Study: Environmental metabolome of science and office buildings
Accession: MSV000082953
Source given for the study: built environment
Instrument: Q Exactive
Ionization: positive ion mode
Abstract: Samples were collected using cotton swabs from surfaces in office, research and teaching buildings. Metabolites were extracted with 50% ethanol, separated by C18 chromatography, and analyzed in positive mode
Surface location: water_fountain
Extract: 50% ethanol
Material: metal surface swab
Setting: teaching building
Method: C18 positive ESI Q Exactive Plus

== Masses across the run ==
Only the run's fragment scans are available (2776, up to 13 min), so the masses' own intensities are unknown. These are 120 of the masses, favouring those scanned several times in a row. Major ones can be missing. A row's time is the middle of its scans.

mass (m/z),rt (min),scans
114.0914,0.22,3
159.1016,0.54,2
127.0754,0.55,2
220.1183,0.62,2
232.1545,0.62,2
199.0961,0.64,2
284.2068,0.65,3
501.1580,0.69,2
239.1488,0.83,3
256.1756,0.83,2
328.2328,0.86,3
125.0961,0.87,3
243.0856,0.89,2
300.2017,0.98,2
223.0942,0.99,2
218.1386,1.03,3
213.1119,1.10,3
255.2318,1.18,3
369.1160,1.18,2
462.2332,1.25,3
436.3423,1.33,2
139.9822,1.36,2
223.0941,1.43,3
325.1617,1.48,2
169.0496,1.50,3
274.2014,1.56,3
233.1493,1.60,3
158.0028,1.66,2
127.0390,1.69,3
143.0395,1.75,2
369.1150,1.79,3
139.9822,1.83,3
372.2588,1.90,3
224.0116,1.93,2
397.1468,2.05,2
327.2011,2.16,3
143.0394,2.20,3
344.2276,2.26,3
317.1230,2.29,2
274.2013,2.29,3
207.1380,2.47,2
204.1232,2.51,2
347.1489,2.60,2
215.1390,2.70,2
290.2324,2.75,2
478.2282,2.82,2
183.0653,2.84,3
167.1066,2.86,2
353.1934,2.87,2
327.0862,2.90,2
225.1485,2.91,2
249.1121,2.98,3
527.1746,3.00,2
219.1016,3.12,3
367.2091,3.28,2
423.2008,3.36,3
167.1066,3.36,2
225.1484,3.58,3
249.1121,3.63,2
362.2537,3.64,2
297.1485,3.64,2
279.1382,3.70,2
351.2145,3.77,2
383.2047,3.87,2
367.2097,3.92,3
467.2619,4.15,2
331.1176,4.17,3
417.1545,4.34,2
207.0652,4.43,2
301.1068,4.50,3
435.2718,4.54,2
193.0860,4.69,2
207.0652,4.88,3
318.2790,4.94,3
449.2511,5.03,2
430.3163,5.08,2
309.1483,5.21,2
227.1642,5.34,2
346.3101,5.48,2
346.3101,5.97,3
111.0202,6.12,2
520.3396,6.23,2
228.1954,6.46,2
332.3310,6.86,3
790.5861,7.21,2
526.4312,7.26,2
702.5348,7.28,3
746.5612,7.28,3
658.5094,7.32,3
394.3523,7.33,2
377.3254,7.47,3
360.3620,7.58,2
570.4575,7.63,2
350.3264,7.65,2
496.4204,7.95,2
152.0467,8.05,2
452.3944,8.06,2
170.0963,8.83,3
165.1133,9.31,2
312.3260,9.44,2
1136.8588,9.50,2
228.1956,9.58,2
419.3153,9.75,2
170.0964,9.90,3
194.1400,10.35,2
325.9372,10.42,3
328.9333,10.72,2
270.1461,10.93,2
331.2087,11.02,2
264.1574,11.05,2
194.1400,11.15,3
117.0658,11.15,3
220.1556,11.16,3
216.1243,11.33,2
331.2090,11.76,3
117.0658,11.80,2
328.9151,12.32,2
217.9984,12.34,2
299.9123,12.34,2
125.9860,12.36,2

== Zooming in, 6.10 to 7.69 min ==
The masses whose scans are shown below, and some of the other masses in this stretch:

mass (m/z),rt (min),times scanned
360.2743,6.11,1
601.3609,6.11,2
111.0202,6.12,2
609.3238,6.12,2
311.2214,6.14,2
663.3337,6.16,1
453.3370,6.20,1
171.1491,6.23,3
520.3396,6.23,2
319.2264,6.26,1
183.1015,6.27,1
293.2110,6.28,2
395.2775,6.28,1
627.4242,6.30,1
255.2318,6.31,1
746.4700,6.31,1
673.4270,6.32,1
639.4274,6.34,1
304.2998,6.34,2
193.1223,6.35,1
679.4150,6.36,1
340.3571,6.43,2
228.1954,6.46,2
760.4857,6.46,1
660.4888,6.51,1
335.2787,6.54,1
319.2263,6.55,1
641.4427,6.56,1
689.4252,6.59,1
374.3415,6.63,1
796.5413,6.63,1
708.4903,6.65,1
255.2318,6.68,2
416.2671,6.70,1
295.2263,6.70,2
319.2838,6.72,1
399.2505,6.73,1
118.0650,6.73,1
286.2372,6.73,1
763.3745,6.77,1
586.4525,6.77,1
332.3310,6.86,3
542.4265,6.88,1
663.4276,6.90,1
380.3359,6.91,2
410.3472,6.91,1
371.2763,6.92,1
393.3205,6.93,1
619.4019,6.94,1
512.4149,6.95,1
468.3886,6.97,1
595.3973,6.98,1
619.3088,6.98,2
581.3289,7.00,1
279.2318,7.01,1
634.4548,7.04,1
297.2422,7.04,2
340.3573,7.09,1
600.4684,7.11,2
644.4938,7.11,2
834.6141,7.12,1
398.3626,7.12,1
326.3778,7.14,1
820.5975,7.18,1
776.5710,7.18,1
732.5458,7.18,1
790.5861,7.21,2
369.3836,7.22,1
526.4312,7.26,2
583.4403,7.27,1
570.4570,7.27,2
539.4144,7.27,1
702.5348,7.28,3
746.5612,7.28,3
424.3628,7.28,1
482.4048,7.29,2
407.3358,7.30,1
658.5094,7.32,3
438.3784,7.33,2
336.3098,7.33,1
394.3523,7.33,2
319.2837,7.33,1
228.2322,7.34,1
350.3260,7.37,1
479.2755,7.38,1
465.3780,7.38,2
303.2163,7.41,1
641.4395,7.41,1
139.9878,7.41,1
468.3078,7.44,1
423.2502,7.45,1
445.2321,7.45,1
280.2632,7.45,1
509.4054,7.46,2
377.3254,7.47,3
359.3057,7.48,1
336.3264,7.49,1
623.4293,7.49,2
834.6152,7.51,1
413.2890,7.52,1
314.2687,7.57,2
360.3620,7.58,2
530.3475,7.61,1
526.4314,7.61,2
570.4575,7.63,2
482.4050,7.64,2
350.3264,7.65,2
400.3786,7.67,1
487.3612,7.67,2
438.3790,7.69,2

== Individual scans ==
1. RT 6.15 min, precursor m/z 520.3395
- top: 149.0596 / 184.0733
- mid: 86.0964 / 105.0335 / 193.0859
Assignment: The ion is C26H51NO7P+. Likely class: Glycerophospholipids.
Peak assignments: m/z 86.0964 C5H12N+; m/z 105.0335 C7H5O+; m/z 149.0596 C9H9O2+; m/z 184.0733 C5H15NO4P+; m/z 193.0859 C11H13O3+

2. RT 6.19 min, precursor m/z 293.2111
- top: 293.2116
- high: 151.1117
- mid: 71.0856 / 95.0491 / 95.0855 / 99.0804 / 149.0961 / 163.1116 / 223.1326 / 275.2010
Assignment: The ion is C18H29O3+.
Peak assignments: m/z 71.0856 C5H11+; m/z 95.0491 C6H7O+ (loss of C12H22O2); m/z 95.0855 C7H11+ (loss of C11H18O3); m/z 99.0804 C6H11O+ (loss of C12H18O2); m/z 149.0961 C10H13O+ (loss of C8H16O2); m/z 151.1117 C10H15O+ (loss of C8H14O2); m/z 163.1116 C11H15O+ (loss of C7H14O2); m/z 223.1326 C13H19O3+ (loss of C5H10); m/z 275.2010 C18H27O2+ (loss of H2O); m/z 293.2116 C18H29O3+ precursor

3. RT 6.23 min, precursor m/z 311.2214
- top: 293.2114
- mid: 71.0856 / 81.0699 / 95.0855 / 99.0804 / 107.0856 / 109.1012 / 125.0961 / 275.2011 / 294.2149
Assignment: The ion is C18H31O4+.
Peak assignments: m/z 71.0856 C5H11+; m/z 81.0699 C6H9+; m/z 95.0855 C7H11+; m/z 99.0804 C6H11O+; m/z 107.0856 C8H11+; m/z 109.1012 C8H13+; m/z 125.0961 C8H13O+ (loss of C10H18O3); m/z 275.2011 C18H27O2+ (loss of 2 H2O); m/z 293.2114 C18H29O3+ (loss of H2O)

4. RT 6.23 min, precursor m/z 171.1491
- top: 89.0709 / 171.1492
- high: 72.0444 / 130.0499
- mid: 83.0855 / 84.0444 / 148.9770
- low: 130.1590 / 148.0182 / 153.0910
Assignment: Ion C9H19N2O+, likely [M+H]+ of C9H18N2O; structure open.
Peak assignments: m/z 72.0444 C3H6NO+ (loss of C6H13N); m/z 83.0855 C6H11+ (loss of C3H8N2O); m/z 84.0444 C4H6NO+ (loss of C5H13N); m/z 89.0709 C3H9N2O+ (loss of C6H10); m/z 171.1492 C9H19N2O+ precursor
Ranked candidates for C9H18N2O [M+H]+: 14% 3-Cyclohexyl-1,1-dimethylurea, CN(C)C(=O)NC1CCCCC1; 86% something else

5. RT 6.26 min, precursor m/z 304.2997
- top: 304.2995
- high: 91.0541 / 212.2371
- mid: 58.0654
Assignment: [M]+ of C21H38N: Benzododecinium, CCCCCCCCCCCC[N+](C)(C)Cc1ccccc1, or an isomer much like it. Likely class: Benzene and substituted derivatives.
Peak assignments: m/z 58.0654 C3H8N+; m/z 91.0541 C7H7+; m/z 212.2371 C14H30N+ (loss of C7H8); m/z 304.2995 C21H38N+ precursor

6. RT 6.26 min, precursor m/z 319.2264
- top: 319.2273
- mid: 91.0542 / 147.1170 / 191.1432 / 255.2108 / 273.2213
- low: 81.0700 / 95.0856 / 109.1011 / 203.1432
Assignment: The ion is C20H31O3+.
Peak assignments: m/z 81.0700 C6H9+; m/z 91.0542 C7H7+; m/z 95.0856 C7H11+; m/z 109.1011 C8H13+; m/z 147.1170 C11H15+ (loss of C9H16O3); m/z 191.1432 C13H19O+ (loss of C7H12O2); m/z 203.1432 C14H19O+ (loss of C6H12O2); m/z 255.2108 C19H27+ (loss of CH2O2 + H2O); m/z 273.2213 C19H29O+ (loss of CH2O2); m/z 319.2273 C20H31O3+ precursor

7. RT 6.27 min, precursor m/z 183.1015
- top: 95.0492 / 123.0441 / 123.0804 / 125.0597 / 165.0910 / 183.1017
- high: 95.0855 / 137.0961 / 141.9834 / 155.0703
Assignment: The ion is C10H15O3+.
Peak assignments: m/z 95.0492 C6H7O+ (loss of C4H8O2); m/z 95.0855 C7H11+ (loss of C3H4O3); m/z 123.0441 C7H7O2+ (loss of C3H8O); m/z 123.0804 C8H11O+ (loss of C2H4O2); m/z 125.0597 C7H9O2+ (loss of C3H6O); m/z 137.0961 C9H13O+ (loss of CH2O2); m/z 155.0703 C8H11O3+ (loss of C2H4); m/z 165.0910 C10H13O2+ (loss of H2O); m/z 183.1017 C10H15O3+ precursor

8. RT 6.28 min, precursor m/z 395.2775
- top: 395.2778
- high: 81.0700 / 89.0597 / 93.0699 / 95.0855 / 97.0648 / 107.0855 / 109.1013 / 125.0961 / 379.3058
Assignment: Formula only (level 4): C23H38O5, [M+H]+.
Peak assignments: m/z 81.0700 C6H9+; m/z 93.0699 C7H9+; m/z 95.0855 C7H11+; m/z 97.0648 C6H9O+; m/z 107.0855 C8H11+; m/z 109.1013 C8H13+; m/z 125.0961 C8H13O+; m/z 395.2778 C23H39O5+ precursor

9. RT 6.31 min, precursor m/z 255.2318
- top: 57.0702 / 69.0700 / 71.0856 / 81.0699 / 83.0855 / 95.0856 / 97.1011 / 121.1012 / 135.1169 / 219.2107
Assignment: The ion is C16H31O2+.
Peak assignments: m/z 57.0702 C4H9+ (loss of C12H22O2); m/z 69.0700 C5H9+ (loss of C11H22O2); m/z 71.0856 C5H11+ (loss of C11H20O2); m/z 81.0699 C6H9+ (loss of C10H22O2); m/z 83.0855 C6H11+ (loss of C10H20O2); m/z 95.0856 C7H11+ (loss of C9H20O2); m/z 97.1011 C7H13+ (loss of C9H18O2); m/z 121.1012 C9H13+; m/z 135.1169 C10H15+; m/z 219.2107 C16H27+ (loss of 2 H2O)

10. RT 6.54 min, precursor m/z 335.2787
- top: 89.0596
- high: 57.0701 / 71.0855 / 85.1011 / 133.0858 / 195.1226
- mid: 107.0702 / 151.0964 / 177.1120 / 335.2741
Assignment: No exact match. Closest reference: 3,6,9,12-Tetraoxatetracosan-1-ol, CCCCCCCCCCCCOCCOCCOCCOCCO ([M+H]+ 363.3105), shifted by -28.0313 (-C2H4). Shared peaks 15, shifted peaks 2. That gives C18H38O5 ([M+H]+). Suggests C2H4 fewer (chain two carbons shorter). The formula is firmer than the structure.
Peak assignments: m/z 57.0701 C4H9+; m/z 71.0855 C5H11+; m/z 85.1011 C6H13+; m/z 107.0702 C4H11O3+; m/z 151.0964 C6H15O4+ (loss of C12H24O); m/z 195.1226 C8H19O5+ (loss of C10H20)

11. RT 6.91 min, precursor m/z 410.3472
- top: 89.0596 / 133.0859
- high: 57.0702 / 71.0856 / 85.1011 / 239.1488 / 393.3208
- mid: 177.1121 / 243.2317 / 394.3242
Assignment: Tentatively 2-[2-[2-[2-(2-undecoxyethoxy)ethoxy]ethoxy]ethoxy]ethanol, CCCCCCCCCCCOCCOCCOCCOCCOCCO or a related isomer (C21H44O6, [M+NH4]+). Likely class: Organooxygen compounds.
Peak assignments: m/z 57.0702 C4H9+; m/z 71.0856 C5H11+; m/z 85.1011 C6H13+; m/z 239.1488 C10H23O6+ (loss of C11H25N); m/z 393.3208 C21H45O6+ (loss of NH3)

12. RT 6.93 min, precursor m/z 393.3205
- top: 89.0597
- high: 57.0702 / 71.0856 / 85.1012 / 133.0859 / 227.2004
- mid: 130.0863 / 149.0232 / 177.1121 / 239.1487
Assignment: Appears at about the same time as scan 11, and the two masses fit one molecule, C21H44O6, as [M+NH4]+ there and [M+H]+ here. The ion is then C21H45O6+.
Peak assignments: m/z 57.0702 C4H9+; m/z 71.0856 C5H11+; m/z 85.1012 C6H13+; m/z 239.1487 C10H23O6+ (loss of C11H22)

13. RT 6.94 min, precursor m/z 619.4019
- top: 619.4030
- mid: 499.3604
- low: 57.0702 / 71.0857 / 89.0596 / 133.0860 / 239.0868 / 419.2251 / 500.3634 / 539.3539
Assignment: Ion C30H60NaO11+, likely [M+Na]+ of C30H60O11; structure open. Another ion of the same compound would help confirm this.
Peak assignments: m/z 57.0702 C4H9+; m/z 71.0857 C5H11+; m/z 89.0596 C4H9O2+; m/z 133.0860 C6H13O3+; m/z 419.2251 C18H36NaO9+; m/z 499.3604 C26H52NaO7+ (loss of C4H8O4); m/z 619.4030 C30H60NaO11+ precursor

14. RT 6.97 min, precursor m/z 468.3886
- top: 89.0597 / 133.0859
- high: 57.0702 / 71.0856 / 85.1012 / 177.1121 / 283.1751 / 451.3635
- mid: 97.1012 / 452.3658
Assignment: Tentatively Hexaethylene glycol monododecyl ether, CCCCCCCCCCCCOCCOCCOCCOCCOCCOCCO or a related isomer (C24H50O7, [M+NH4]+). Likely class: Organooxygen compounds.
Peak assignments: m/z 57.0702 C4H9+; m/z 71.0856 C5H11+; m/z 85.1012 C6H13+; m/z 97.1012 C7H13+; m/z 283.1751 C12H27O7+ (loss of C12H27N); m/z 451.3635 C24H51O7+ (loss of NH3)

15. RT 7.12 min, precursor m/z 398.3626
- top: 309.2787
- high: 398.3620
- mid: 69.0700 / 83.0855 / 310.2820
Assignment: The ion is C24H48NO3+. Likely class: Fatty Acyls.
Peak assignments: m/z 69.0700 C5H9+; m/z 83.0855 C6H11+; m/z 309.2787 C20H37O2+ (loss of C4H11NO); m/z 398.3620 C24H48NO3+ precursor
Ranked candidates for C24H48NO3 [M]+: 46% CCCCCCCCC=CCCCCCCCC(=O)OCC[N+](C)(C)CCO; 54% something else

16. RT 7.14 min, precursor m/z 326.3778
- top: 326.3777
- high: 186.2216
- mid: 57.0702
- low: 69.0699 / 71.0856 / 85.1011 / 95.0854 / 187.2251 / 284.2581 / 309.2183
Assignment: [M]+ of C22H48N: Didecyl-dimethylammonium, CCCCCCCCCC[N+](C)(C)CCCCCCCCCC, or an isomer much like it. Likely class: Organonitrogen compounds.
Peak assignments: m/z 57.0702 C4H9+; m/z 69.0699 C5H9+; m/z 71.0856 C5H11+; m/z 85.1011 C6H13+; m/z 186.2216 C12H28N+ (loss of C10H20); m/z 326.3777 C22H48N+ precursor

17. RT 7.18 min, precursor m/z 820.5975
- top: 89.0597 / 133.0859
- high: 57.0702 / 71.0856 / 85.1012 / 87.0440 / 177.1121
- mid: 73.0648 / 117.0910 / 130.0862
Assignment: Ion C40H86NO15+, likely [M+NH4]+ of C40H82O15; structure open.
Peak assignments: m/z 57.0702 C4H9+; m/z 71.0856 C5H11+; m/z 73.0648 C4H9O+; m/z 85.1012 C6H13+; m/z 87.0440 C4H7O2+; m/z 89.0597 C4H9O2+; m/z 117.0910 C6H13O2+; m/z 133.0859 C6H13O3+; m/z 177.1121 C8H17O4+
Ranked candidates for C40H82O15 [M+NH4]+: 42% CCCCCCCCCCCCOCCOCCOCCOCCOCCOCCOCCOCCOCCOCCOCCOCCOCCOCCO; 58% something else

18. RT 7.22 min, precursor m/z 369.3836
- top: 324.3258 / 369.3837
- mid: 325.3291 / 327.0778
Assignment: [M+H]+ of C23H48N2O; probably Stearamidopropyl dimethylamine, CCCCCCCCCCCCCCCCCC(=O)NCCCN(C)C or a near isomer.
Peak assignments: m/z 324.3258 C21H42NO+ (loss of C2H7N); m/z 369.3837 C23H49N2O+ precursor

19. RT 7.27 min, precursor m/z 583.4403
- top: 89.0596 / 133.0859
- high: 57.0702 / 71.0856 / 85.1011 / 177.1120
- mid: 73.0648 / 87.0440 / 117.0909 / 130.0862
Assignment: [M+H]+ of C30H62O10; probably Polidocanol, CCCCCCCCCCCCOCCOCCOCCOCCOCCOCCOCCOCCOCCO or a near isomer. Likely class: Organooxygen compounds.
Peak assignments: m/z 57.0702 C4H9+; m/z 71.0856 C5H11+; m/z 73.0648 C4H9O+; m/z 85.1011 C6H13+; m/z 87.0440 C4H7O2+; m/z 89.0596 C4H9O2+; m/z 117.0909 C6H13O2+; m/z 133.0859 C6H13O3+; m/z 177.1120 C8H17O4+

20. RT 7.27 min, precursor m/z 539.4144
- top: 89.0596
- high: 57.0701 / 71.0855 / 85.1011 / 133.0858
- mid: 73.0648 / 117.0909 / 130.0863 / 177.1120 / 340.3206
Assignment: [M+H]+ of C28H58O9; probably Octaethylene glycol monododecyl ether, CCCCCCCCCCCCOCCOCCOCCOCCOCCOCCOCCOCCO or a near isomer. Likely class: Organooxygen compounds.
Peak assignments: m/z 57.0701 C4H9+; m/z 71.0855 C5H11+; m/z 73.0648 C4H9O+; m/z 85.1011 C6H13+; m/z 89.0596 C4H9O2+; m/z 117.0909 C6H13O2+; m/z 133.0858 C6H13O3+; m/z 177.1120 C8H17O4+

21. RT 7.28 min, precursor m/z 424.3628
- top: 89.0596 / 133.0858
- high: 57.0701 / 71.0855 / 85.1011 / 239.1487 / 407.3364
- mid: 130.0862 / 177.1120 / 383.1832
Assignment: Tentatively Laureth-5, CCCCCCCCCCCCOCCOCCOCCOCCOCCO or a related isomer (C22H46O6, [M+NH4]+). Likely class: Organooxygen compounds.
Peak assignments: m/z 57.0701 C4H9+; m/z 71.0855 C5H11+; m/z 85.1011 C6H13+; m/z 239.1487 C10H23O6+ (loss of C12H27N); m/z 407.3364 C22H47O6+ (loss of NH3)

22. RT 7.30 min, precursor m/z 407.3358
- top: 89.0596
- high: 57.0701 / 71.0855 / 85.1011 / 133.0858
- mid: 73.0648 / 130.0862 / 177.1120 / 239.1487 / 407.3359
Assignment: Elutes with scan 21, and the two masses fit one molecule, C22H46O6, as [M+NH4]+ there and [M+H]+ here. C22H46O6, seen as [M+H]+. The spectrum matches Laureth-5, CCCCCCCCCCCCOCCOCCOCCOCCOCCO (MSI level 2). The spectrum does not place double bonds or branches. Class: Organic oxygen compounds > Organooxygen compounds.
Peak assignments: m/z 57.0701 C4H9+; m/z 71.0855 C5H11+; m/z 73.0648 C4H9O+; m/z 85.1011 C6H13+; m/z 239.1487 C10H23O6+ (loss of C12H24); m/z 407.3359 C22H47O6+ precursor

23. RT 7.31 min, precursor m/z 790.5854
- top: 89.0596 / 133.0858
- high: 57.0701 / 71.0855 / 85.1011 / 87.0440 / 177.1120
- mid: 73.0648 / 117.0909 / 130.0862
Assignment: Ion C39H84NO14+, likely [M+NH4]+ of C39H80O14; structure open. Likely class: Organooxygen compounds.
Peak assignments: m/z 57.0701 C4H9+; m/z 71.0855 C5H11+; m/z 73.0648 C4H9O+; m/z 85.1011 C6H13+; m/z 87.0440 C4H7O2+; m/z 89.0596 C4H9O2+; m/z 117.0909 C6H13O2+; m/z 133.0858 C6H13O3+; m/z 177.1120 C8H17O4+
Ranked candidates for C39H80O14 [M+NH4]+: 26% CCCCCCCCCCCCCOCCOCCOCCOCCOCCOCCOCCOCCOCCOCCOCCOCCOCCO; 5% CC(C)CCCCCCCCCCOCCOCCOCCOCCOCCOCCOCCOCCOCCOCCOCCOCCOCCO; 69% something else

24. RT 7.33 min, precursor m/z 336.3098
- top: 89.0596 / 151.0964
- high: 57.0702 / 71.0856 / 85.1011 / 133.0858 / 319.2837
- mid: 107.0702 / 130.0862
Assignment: Tentatively Triethylene Glycol Monododecyl Ether, CCCCCCCCCCCCOCCOCCOCCO or a related isomer (C18H38O4, [M+NH4]+). Likely class: Organooxygen compounds.
Peak assignments: m/z 57.0702 C4H9+; m/z 71.0856 C5H11+; m/z 85.1011 C6H13+; m/z 107.0702 C4H11O3+; m/z 151.0964 C6H15O4+ (loss of C12H27N); m/z 319.2837 C18H39O4+ (loss of NH3)

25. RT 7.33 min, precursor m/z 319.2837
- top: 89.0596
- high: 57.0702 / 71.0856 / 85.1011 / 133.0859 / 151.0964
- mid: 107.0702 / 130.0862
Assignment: Comes out with scan 24, and the two masses fit one molecule, C18H38O4, as [M+NH4]+ there and [M+H]+ here. C18H38O4, seen as [M+H]+. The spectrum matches Triethylene Glycol Monododecyl Ether, CCCCCCCCCCCCOCCOCCOCCO (MSI level 2). The spectrum does not place double bonds or branches.
Peak assignments: m/z 57.0702 C4H9+; m/z 71.0856 C5H11+; m/z 85.1011 C6H13+; m/z 107.0702 C4H11O3+; m/z 151.0964 C6H15O4+ (loss of C12H24)

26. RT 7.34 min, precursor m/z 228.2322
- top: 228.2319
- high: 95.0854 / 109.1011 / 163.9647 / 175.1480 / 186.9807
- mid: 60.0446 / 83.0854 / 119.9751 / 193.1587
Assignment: Ion formula probably C14H30NO+.

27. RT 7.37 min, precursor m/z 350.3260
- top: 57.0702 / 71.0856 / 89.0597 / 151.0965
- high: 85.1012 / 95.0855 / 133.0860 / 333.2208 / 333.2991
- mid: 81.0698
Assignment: Tentatively 2-[2-(2-tridecoxyethoxy)ethoxy]ethanol, CCCCCCCCCCCCCOCCOCCOCCO or a related isomer (C19H40O4, [M+NH4]+).
Peak assignments: m/z 57.0702 C4H9+; m/z 71.0856 C5H11+; m/z 81.0698 C6H9+; m/z 85.1012 C6H13+; m/z 95.0855 C7H11+; m/z 151.0965 C6H15O4+ (loss of C13H29N); m/z 333.2991 C19H41O4+ (loss of NH3)

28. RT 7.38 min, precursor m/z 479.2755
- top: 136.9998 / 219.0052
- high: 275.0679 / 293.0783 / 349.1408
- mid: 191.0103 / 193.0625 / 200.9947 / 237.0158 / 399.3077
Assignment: Formula candidates: C23H44O8P+, score 0.15.

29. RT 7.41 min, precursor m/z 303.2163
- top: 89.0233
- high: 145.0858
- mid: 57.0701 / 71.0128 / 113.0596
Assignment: Tentatively dibutyl 2-butoxybutanedioate, CCCCOC(=O)CC(OCCCC)C(=O)OCCCC (C16H30O5, [M+H]+).
Peak assignments: m/z 57.0701 C4H9+; m/z 71.0128 C3H3O2+; m/z 89.0233 C3H5O3+; m/z 113.0596 C6H9O2+ (loss of C10H22O3); m/z 145.0858 C7H13O3+ (loss of C9H18O2)
Ranked candidates for C16H30O5 [M+H]+: 60% dibutyl 2-butoxybutanedioate, CCCCOC(=O)CC(OCCCC)C(=O)OCCCC; 9% bis(2-methylpropyl) 2-(2-methylpropoxy)butanedioate, CC(C)COC(=O)CC(OCC(C)C)C(=O)OCC(C)C; 31% something else

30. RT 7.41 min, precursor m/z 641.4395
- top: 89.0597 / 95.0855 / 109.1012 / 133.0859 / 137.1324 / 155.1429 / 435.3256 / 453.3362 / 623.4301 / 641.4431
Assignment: Ion formula probably C39H61O7+. Another ion of the same compound would help confirm this.
Peak assignments: m/z 95.0855 C7H11+; m/z 109.1012 C8H13+; m/z 137.1324 C10H17+; m/z 155.1429 C10H19O+; m/z 435.3256 C30H43O2+; m/z 453.3362 C30H45O3+ (loss of C9H16O4); m/z 623.4301 C39H59O6+ (loss of H2O); m/z 641.4431 C39H61O7+ precursor

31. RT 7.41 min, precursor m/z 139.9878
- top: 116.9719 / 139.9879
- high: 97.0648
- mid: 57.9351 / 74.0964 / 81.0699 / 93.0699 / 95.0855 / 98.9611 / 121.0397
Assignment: Likely inorganic or metal-containing ion. A better scan would help confirm this.

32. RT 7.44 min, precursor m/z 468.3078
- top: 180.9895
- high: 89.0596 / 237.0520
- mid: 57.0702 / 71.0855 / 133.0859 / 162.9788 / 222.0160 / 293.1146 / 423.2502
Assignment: Ion formula probably C22H47NO7P+.
Peak assignments: m/z 57.0702 C4H9+; m/z 71.0855 C5H11+; m/z 89.0596 C4H9O2+; m/z 133.0859 C6H13O3+; m/z 162.9788 C4H4O5P+; m/z 180.9895 C4H6O6P+; m/z 237.0520 C8H14O6P+; m/z 423.2502 C20H40O7P+ (loss of C2H7N)

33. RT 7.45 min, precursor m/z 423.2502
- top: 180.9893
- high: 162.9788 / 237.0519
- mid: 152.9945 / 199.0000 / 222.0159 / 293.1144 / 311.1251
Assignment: [M+H]+ of C20H39O7P, probably dibutyl 2-dibutoxyphosphorylbutanedioate, CCCCOC(=O)CC(C(=O)OCCCC)P(=O)(OCCCC)OCCCC.
Peak assignments: m/z 152.9945 C3H6O5P+; m/z 162.9788 C4H4O5P+; m/z 180.9893 C4H6O6P+; m/z 199.0000 C4H8O7P+; m/z 237.0519 C8H14O6P+ (loss of C12H26O); m/z 293.1144 C12H22O6P+ (loss of C8H18O); m/z 311.1251 C12H24O7P+ (loss of C8H16)
Ranked candidates for C20H39O7P [M+H]+: 75% dibutyl 2-dibutoxyphosphorylbutanedioate, CCCCOC(=O)CC(C(=O)OCCCC)P(=O)(OCCCC)OCCCC; 25% something else

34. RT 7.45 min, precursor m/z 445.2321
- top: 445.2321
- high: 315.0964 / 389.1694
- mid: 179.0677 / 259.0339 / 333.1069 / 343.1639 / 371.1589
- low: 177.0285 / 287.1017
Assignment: Comes out with scan 33, and the two masses fit one molecule, C20H39O7P, as [M+H]+ there and [M+Na]+ here. Tentatively dibutyl 2-dibutoxyphosphorylbutanedioate, CCCCOC(=O)CC(C(=O)OCCCC)P(=O)(OCCCC)OCCCC (C20H39O7P, [M+Na]+). Likely class: Organic phosphonic acids and derivatives.
Peak assignments: m/z 177.0285 C4H11NaO4P+; m/z 179.0677 C8H12NaO3+; m/z 259.0339 C8H13NaO6P+ (loss of C12H26O); m/z 287.1017 C11H21NaO5P+ (loss of C9H18O2); m/z 315.0964 C12H21NaO6P+ (loss of C8H18O); m/z 333.1069 C12H23NaO7P+ (loss of C8H16); m/z 343.1639 C15H29NaO5P+ (loss of C5H10O2); m/z 371.1589 C16H29NaO6P+ (loss of C4H10O); m/z 389.1694 C16H31NaO7P+ (loss of C4H8); m/z 445.2321 C20H39NaO7P+ precursor
Ranked candidates for C20H39O7P [M+Na]+: 54% dibutyl 2-dibutoxyphosphorylbutanedioate, CCCCOC(=O)CC(C(=O)OCCCC)P(=O)(OCCCC)OCCCC; 6% CC(C)COC(=O)CC(C(=O)OCC(C)C)P(=O)(OCC(C)C)OCC(C)C (in silico); 40% something else

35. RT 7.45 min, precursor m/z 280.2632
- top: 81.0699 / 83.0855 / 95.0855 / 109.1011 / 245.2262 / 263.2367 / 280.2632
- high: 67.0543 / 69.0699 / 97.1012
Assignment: The ion is C18H34NO+. Likely class: Fatty Acyls.
Peak assignments: m/z 67.0543 C5H7+; m/z 69.0699 C5H9+; m/z 81.0699 C6H9+ (loss of C12H25NO); m/z 83.0855 C6H11+ (loss of C12H23NO); m/z 95.0855 C7H11+ (loss of C11H23NO); m/z 97.1012 C7H13+ (loss of C11H21NO); m/z 109.1011 C8H13+ (loss of C10H21NO); m/z 245.2262 C18H29+ (loss of H2O + NH3); m/z 263.2367 C18H31O+ (loss of NH3); m/z 280.2632 C18H34NO+ precursor

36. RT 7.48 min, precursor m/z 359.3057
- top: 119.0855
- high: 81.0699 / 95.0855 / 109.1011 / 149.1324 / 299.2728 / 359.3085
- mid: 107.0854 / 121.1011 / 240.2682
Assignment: Formula candidates: C23H39N2O+, score 0.77. If right, neutral C23H38N2O, [M+H]+. Assuming C23H39N2O+: fragment formulas: 299.2728 C22H35+, 240.2682 C16H34N+, 149.1324 C11H17+, 121.1011 C9H13+, 119.0855 C9H11+, 109.1011 C8H13+, 107.0854 C8H11+, 95.0855 C7H11+, 81.0699 C6H9+.

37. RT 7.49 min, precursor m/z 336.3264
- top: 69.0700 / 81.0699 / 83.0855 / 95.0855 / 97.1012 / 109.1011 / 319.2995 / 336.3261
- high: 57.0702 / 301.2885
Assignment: A weak lead: FA 22:2 amide, C22H41NO, [M+H]+.
Peak assignments: m/z 57.0702 C4H9+; m/z 69.0700 C5H9+; m/z 81.0699 C6H9+; m/z 83.0855 C6H11+; m/z 95.0855 C7H11+; m/z 97.1012 C7H13+; m/z 109.1011 C8H13+; m/z 301.2885 C22H37+ (loss of H2O + NH3); m/z 319.2995 C22H39O+ (loss of NH3); m/z 336.3261 C22H42NO+ precursor

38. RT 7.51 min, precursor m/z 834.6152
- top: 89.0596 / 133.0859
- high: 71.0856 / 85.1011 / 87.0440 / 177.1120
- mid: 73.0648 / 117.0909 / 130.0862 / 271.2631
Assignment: Tentatively CCCCCCCCCCCCCOCCOCCOCCOCCOCCOCCOCCOCCOCCOCCOCCOCCOCCOCCO or a related isomer (C41H84O15, [M+NH4]+). Likely class: Organooxygen compounds.
Peak assignments: m/z 71.0856 C5H11+; m/z 73.0648 C4H9O+; m/z 85.1011 C6H13+; m/z 87.0440 C4H7O2+; m/z 89.0596 C4H9O2+; m/z 117.0909 C6H13O2+; m/z 133.0859 C6H13O3+; m/z 177.1120 C8H17O4+; m/z 271.2631 C17H35O2+
Ranked candidates for C41H84O15 [M+NH4]+: 37% CCCCCCCCCCCCCOCCOCCOCCOCCOCCOCCOCCOCCOCCOCCOCCOCCOCCOCCO; 5% CC(C)CCCCCCCCCCOCCOCCOCCOCCOCCOCCOCCOCCOCCOCCOCCOCCOCCOCCO; 58% something else

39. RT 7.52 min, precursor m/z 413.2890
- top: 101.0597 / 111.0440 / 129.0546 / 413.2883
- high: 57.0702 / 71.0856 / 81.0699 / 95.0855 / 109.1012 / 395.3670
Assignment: Ion formula probably C23H41O6+.
Peak assignments: m/z 57.0702 C4H9+; m/z 71.0856 C5H11+; m/z 81.0699 C6H9+; m/z 95.0855 C7H11+; m/z 101.0597 C5H9O2+; m/z 109.1012 C8H13+; m/z 111.0440 C6H7O2+; m/z 129.0546 C6H9O3+; m/z 413.2883 C23H41O6+ precursor

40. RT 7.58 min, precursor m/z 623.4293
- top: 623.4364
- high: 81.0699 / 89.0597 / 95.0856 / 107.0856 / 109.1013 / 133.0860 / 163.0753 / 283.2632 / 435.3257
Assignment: Small ions: 133.0860 C6H13O3+, 109.1013 C8H13+, 107.0856 C8H11+, 95.0856 C7H11+, 89.0597 C4H9O2+, 81.0699 C6H9+. Often a marker: 133.0860 (polyethylene glycol unit), 89.0597 (polyethylene glycol unit); isomers are possible. Formula candidates: C31H63N2O8S+, score 0.09.

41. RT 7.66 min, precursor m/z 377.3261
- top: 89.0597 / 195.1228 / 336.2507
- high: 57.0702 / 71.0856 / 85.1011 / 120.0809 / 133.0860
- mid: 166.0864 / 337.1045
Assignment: Small ions: 166.0864 C9H12NO2+, 133.0860 C6H13O3+, 120.0809 C8H10N+, 89.0597 C4H9O2+, 85.1011 C6H13+, 71.0856 C5H11+, 57.0702 C4H9+. Often a marker: 133.0860 (polyethylene glycol unit), 120.0809 (phenylalanine immonium), 89.0597 (polyethylene glycol unit); isomers are possible.

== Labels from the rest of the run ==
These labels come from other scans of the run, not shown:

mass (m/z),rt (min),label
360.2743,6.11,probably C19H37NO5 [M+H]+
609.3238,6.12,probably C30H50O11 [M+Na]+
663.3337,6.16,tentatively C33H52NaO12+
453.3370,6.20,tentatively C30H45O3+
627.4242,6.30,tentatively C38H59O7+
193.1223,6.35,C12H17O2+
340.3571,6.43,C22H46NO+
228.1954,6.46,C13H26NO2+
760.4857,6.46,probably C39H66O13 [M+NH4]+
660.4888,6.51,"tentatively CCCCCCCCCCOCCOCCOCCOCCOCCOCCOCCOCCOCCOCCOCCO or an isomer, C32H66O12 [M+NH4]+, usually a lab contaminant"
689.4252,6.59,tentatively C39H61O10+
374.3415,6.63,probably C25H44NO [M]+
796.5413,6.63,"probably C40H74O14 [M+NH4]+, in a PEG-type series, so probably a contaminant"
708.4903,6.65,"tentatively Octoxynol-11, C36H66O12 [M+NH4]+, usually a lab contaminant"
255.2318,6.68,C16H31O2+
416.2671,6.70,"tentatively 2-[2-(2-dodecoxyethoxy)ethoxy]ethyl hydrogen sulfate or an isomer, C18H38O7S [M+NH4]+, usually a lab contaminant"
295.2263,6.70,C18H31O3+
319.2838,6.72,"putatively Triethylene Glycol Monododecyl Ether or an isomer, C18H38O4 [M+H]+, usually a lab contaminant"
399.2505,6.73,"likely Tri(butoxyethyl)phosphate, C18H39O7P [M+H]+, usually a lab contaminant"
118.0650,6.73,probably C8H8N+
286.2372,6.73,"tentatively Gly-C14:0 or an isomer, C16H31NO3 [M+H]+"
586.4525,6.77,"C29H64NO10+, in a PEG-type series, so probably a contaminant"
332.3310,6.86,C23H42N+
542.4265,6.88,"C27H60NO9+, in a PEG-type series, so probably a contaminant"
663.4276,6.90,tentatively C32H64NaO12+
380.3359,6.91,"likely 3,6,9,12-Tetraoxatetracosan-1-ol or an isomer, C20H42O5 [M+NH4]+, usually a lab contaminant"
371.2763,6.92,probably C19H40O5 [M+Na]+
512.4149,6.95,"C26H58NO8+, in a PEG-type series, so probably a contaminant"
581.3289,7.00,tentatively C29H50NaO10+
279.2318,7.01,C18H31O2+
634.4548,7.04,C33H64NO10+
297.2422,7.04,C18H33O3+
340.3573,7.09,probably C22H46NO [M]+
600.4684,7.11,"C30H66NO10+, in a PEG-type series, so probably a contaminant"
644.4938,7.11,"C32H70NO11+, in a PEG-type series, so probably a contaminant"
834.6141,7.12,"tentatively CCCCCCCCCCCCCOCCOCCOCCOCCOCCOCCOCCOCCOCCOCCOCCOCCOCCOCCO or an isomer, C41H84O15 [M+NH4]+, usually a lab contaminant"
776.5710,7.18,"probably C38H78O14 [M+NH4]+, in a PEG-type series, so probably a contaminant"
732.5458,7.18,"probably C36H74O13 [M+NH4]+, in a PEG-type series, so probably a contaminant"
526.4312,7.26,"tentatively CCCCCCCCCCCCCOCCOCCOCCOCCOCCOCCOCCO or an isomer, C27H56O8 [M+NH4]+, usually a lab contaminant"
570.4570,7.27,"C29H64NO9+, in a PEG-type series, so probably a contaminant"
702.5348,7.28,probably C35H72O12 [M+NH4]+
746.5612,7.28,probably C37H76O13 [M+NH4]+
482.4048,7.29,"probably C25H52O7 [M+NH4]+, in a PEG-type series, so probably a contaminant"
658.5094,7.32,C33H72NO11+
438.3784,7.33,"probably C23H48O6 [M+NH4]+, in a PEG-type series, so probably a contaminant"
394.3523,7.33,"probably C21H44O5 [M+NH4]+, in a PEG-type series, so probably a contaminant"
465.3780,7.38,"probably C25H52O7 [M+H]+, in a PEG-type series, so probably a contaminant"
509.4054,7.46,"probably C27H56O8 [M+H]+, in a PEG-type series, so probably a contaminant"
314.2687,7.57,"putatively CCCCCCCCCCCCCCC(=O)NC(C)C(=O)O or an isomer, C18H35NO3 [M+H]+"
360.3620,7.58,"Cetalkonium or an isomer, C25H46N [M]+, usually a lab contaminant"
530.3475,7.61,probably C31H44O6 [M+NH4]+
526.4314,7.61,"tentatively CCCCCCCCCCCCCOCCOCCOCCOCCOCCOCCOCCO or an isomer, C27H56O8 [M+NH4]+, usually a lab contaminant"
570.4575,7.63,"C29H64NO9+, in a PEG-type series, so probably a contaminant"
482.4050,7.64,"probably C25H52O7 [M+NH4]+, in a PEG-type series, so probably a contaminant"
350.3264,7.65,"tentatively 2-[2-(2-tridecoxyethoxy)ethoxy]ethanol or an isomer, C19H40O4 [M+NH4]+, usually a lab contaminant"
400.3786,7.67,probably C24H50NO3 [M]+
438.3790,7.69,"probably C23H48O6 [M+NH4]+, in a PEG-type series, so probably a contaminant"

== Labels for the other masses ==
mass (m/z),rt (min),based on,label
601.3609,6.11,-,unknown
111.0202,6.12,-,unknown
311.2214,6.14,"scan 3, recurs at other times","C18H31O4+ (perhaps background, or a peak's tail)"
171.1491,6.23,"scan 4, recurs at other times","probably C9H18N2O [M+H]+ (perhaps background, or a peak's tail)"
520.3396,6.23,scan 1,C26H51NO7P+
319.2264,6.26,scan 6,C20H31O3+
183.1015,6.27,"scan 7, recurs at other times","C10H15O3+ (perhaps background, or a peak's tail)"
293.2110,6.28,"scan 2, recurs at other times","C18H29O3+ (perhaps background, or a peak's tail)"
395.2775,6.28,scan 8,probably C23H38O5 [M+H]+
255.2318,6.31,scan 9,C16H31O2+
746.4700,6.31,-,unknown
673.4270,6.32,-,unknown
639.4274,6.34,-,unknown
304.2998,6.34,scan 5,"Benzododecinium or an isomer, C21H38N [M]+, usually a lab contaminant"
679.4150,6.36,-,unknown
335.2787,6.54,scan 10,probably C18H38O5 [M+H]+
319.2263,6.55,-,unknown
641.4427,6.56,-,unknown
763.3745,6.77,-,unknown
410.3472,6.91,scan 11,"tentatively 2-[2-[2-[2-(2-undecoxyethoxy)ethoxy]ethoxy]ethoxy]ethanol or an isomer, C21H44O6 [M+NH4]+, usually a lab contaminant"
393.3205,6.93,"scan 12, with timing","probably [M+H]+ of the molecule that gives 410.3472 (C21H44O6), usually a lab contaminant"
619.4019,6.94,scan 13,probably C30H60O11 [M+Na]+
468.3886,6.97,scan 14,"tentatively Hexaethylene glycol monododecyl ether or an isomer, C24H50O7 [M+NH4]+, usually a lab contaminant"
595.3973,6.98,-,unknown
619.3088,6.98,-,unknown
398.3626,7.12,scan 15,C24H48NO3+
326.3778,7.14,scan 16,"Didecyl-dimethylammonium or an isomer, C22H48N [M]+, usually a lab contaminant"
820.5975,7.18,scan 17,"probably C40H82O15 [M+NH4]+, in a PEG-type series, so probably a contaminant"
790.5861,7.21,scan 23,probably C39H80O14 [M+NH4]+
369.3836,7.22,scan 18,"likely Stearamidopropyl dimethylamine or an isomer, C23H48N2O [M+H]+, usually a lab contaminant"
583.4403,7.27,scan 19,"likely Polidocanol or an isomer, C30H62O10 [M+H]+, usually a lab contaminant"
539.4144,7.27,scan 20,"likely Octaethylene glycol monododecyl ether or an isomer, C28H58O9 [M+H]+, usually a lab contaminant"
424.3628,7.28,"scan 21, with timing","probably [M+NH4]+ of the molecule that gives 407.3358 (putatively Laureth-5 or an isomer), usually a lab contaminant"
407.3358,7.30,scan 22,"putatively Laureth-5 or an isomer, C22H46O6 [M+H]+, usually a lab contaminant"
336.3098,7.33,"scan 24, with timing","probably [M+NH4]+ of the molecule that gives 319.2837 (putatively Triethylene Glycol Monododecyl Ether or an isomer), usually a lab contaminant"
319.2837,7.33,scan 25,"putatively Triethylene Glycol Monododecyl Ether or an isomer, C18H38O4 [M+H]+, usually a lab contaminant"
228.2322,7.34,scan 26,tentatively C14H30NO+
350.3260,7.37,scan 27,"tentatively 2-[2-(2-tridecoxyethoxy)ethoxy]ethanol or an isomer, C19H40O4 [M+NH4]+, usually a lab contaminant"
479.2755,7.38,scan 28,unknown
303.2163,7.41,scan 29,"tentatively dibutyl 2-butoxybutanedioate, C16H30O5 [M+H]+, usually a lab contaminant"
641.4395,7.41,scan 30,tentatively C39H61O7+
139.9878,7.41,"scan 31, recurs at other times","probably an inorganic or metal-containing ion (perhaps background, or a peak's tail)"
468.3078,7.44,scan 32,tentatively C22H47NO7P+
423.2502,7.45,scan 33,"likely dibutyl 2-dibutoxyphosphorylbutanedioate, C20H39O7P [M+H]+, usually a lab contaminant"
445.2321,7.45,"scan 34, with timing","probably [M+Na]+ of the molecule that gives 423.2502 (likely dibutyl 2-dibutoxyphosphorylbutanedioate), usually a lab contaminant"
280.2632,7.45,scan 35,C18H34NO+
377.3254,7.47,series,"probably a PEG-type polymer or detergent, in a series 44.026 Da apart in neutral mass"
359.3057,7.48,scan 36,unknown
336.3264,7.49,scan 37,"tentatively FA 22:2 amide, C22H41NO [M+H]+, usually a lab contaminant"
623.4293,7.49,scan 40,unknown
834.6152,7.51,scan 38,"tentatively CCCCCCCCCCCCCOCCOCCOCCOCCOCCOCCOCCOCCOCCOCCOCCOCCOCCOCCO or an isomer, C41H84O15 [M+NH4]+, usually a lab contaminant"
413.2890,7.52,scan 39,tentatively C23H41O6+
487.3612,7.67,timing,"probably [M+Na]+ of the molecule that gives 482.4050 (C25H52O7), in a PEG-type series, so probably a contaminant"

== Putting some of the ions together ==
- At 6.91 min, 2 masses probably come from one molecule, tentatively 2-[2-[2-[2-(2-undecoxyethoxy)ethoxy]ethoxy]ethoxy]ethanol or an isomer (C21H44O6), usually a lab contaminant: 410.3472 [M+NH4]+ and 393.3205 [M+H]+.
- At 7.30 min, 2 masses probably come from one molecule, putatively Laureth-5 or an isomer (C22H46O6), usually a lab contaminant: 407.3358 [M+H]+ and 424.3628 [M+NH4]+.
- At 7.33 min, 2 masses probably come from one molecule, putatively Triethylene Glycol Monododecyl Ether or an isomer (C18H38O4), usually a lab contaminant: 319.2837 [M+H]+ and 336.3098 [M+NH4]+.
- At 7.45 min, 2 masses probably come from one molecule, likely dibutyl 2-dibutoxyphosphorylbutanedioate (C20H39O7P), usually a lab contaminant: 423.2502 [M+H]+ and 445.2321 [M+Na]+.
- At 7.64 min, 2 masses probably come from one molecule, C25H52O7, in a PEG-type series, so probably a contaminant: 482.4050 [M+NH4]+ and 487.3612 [M+Na]+.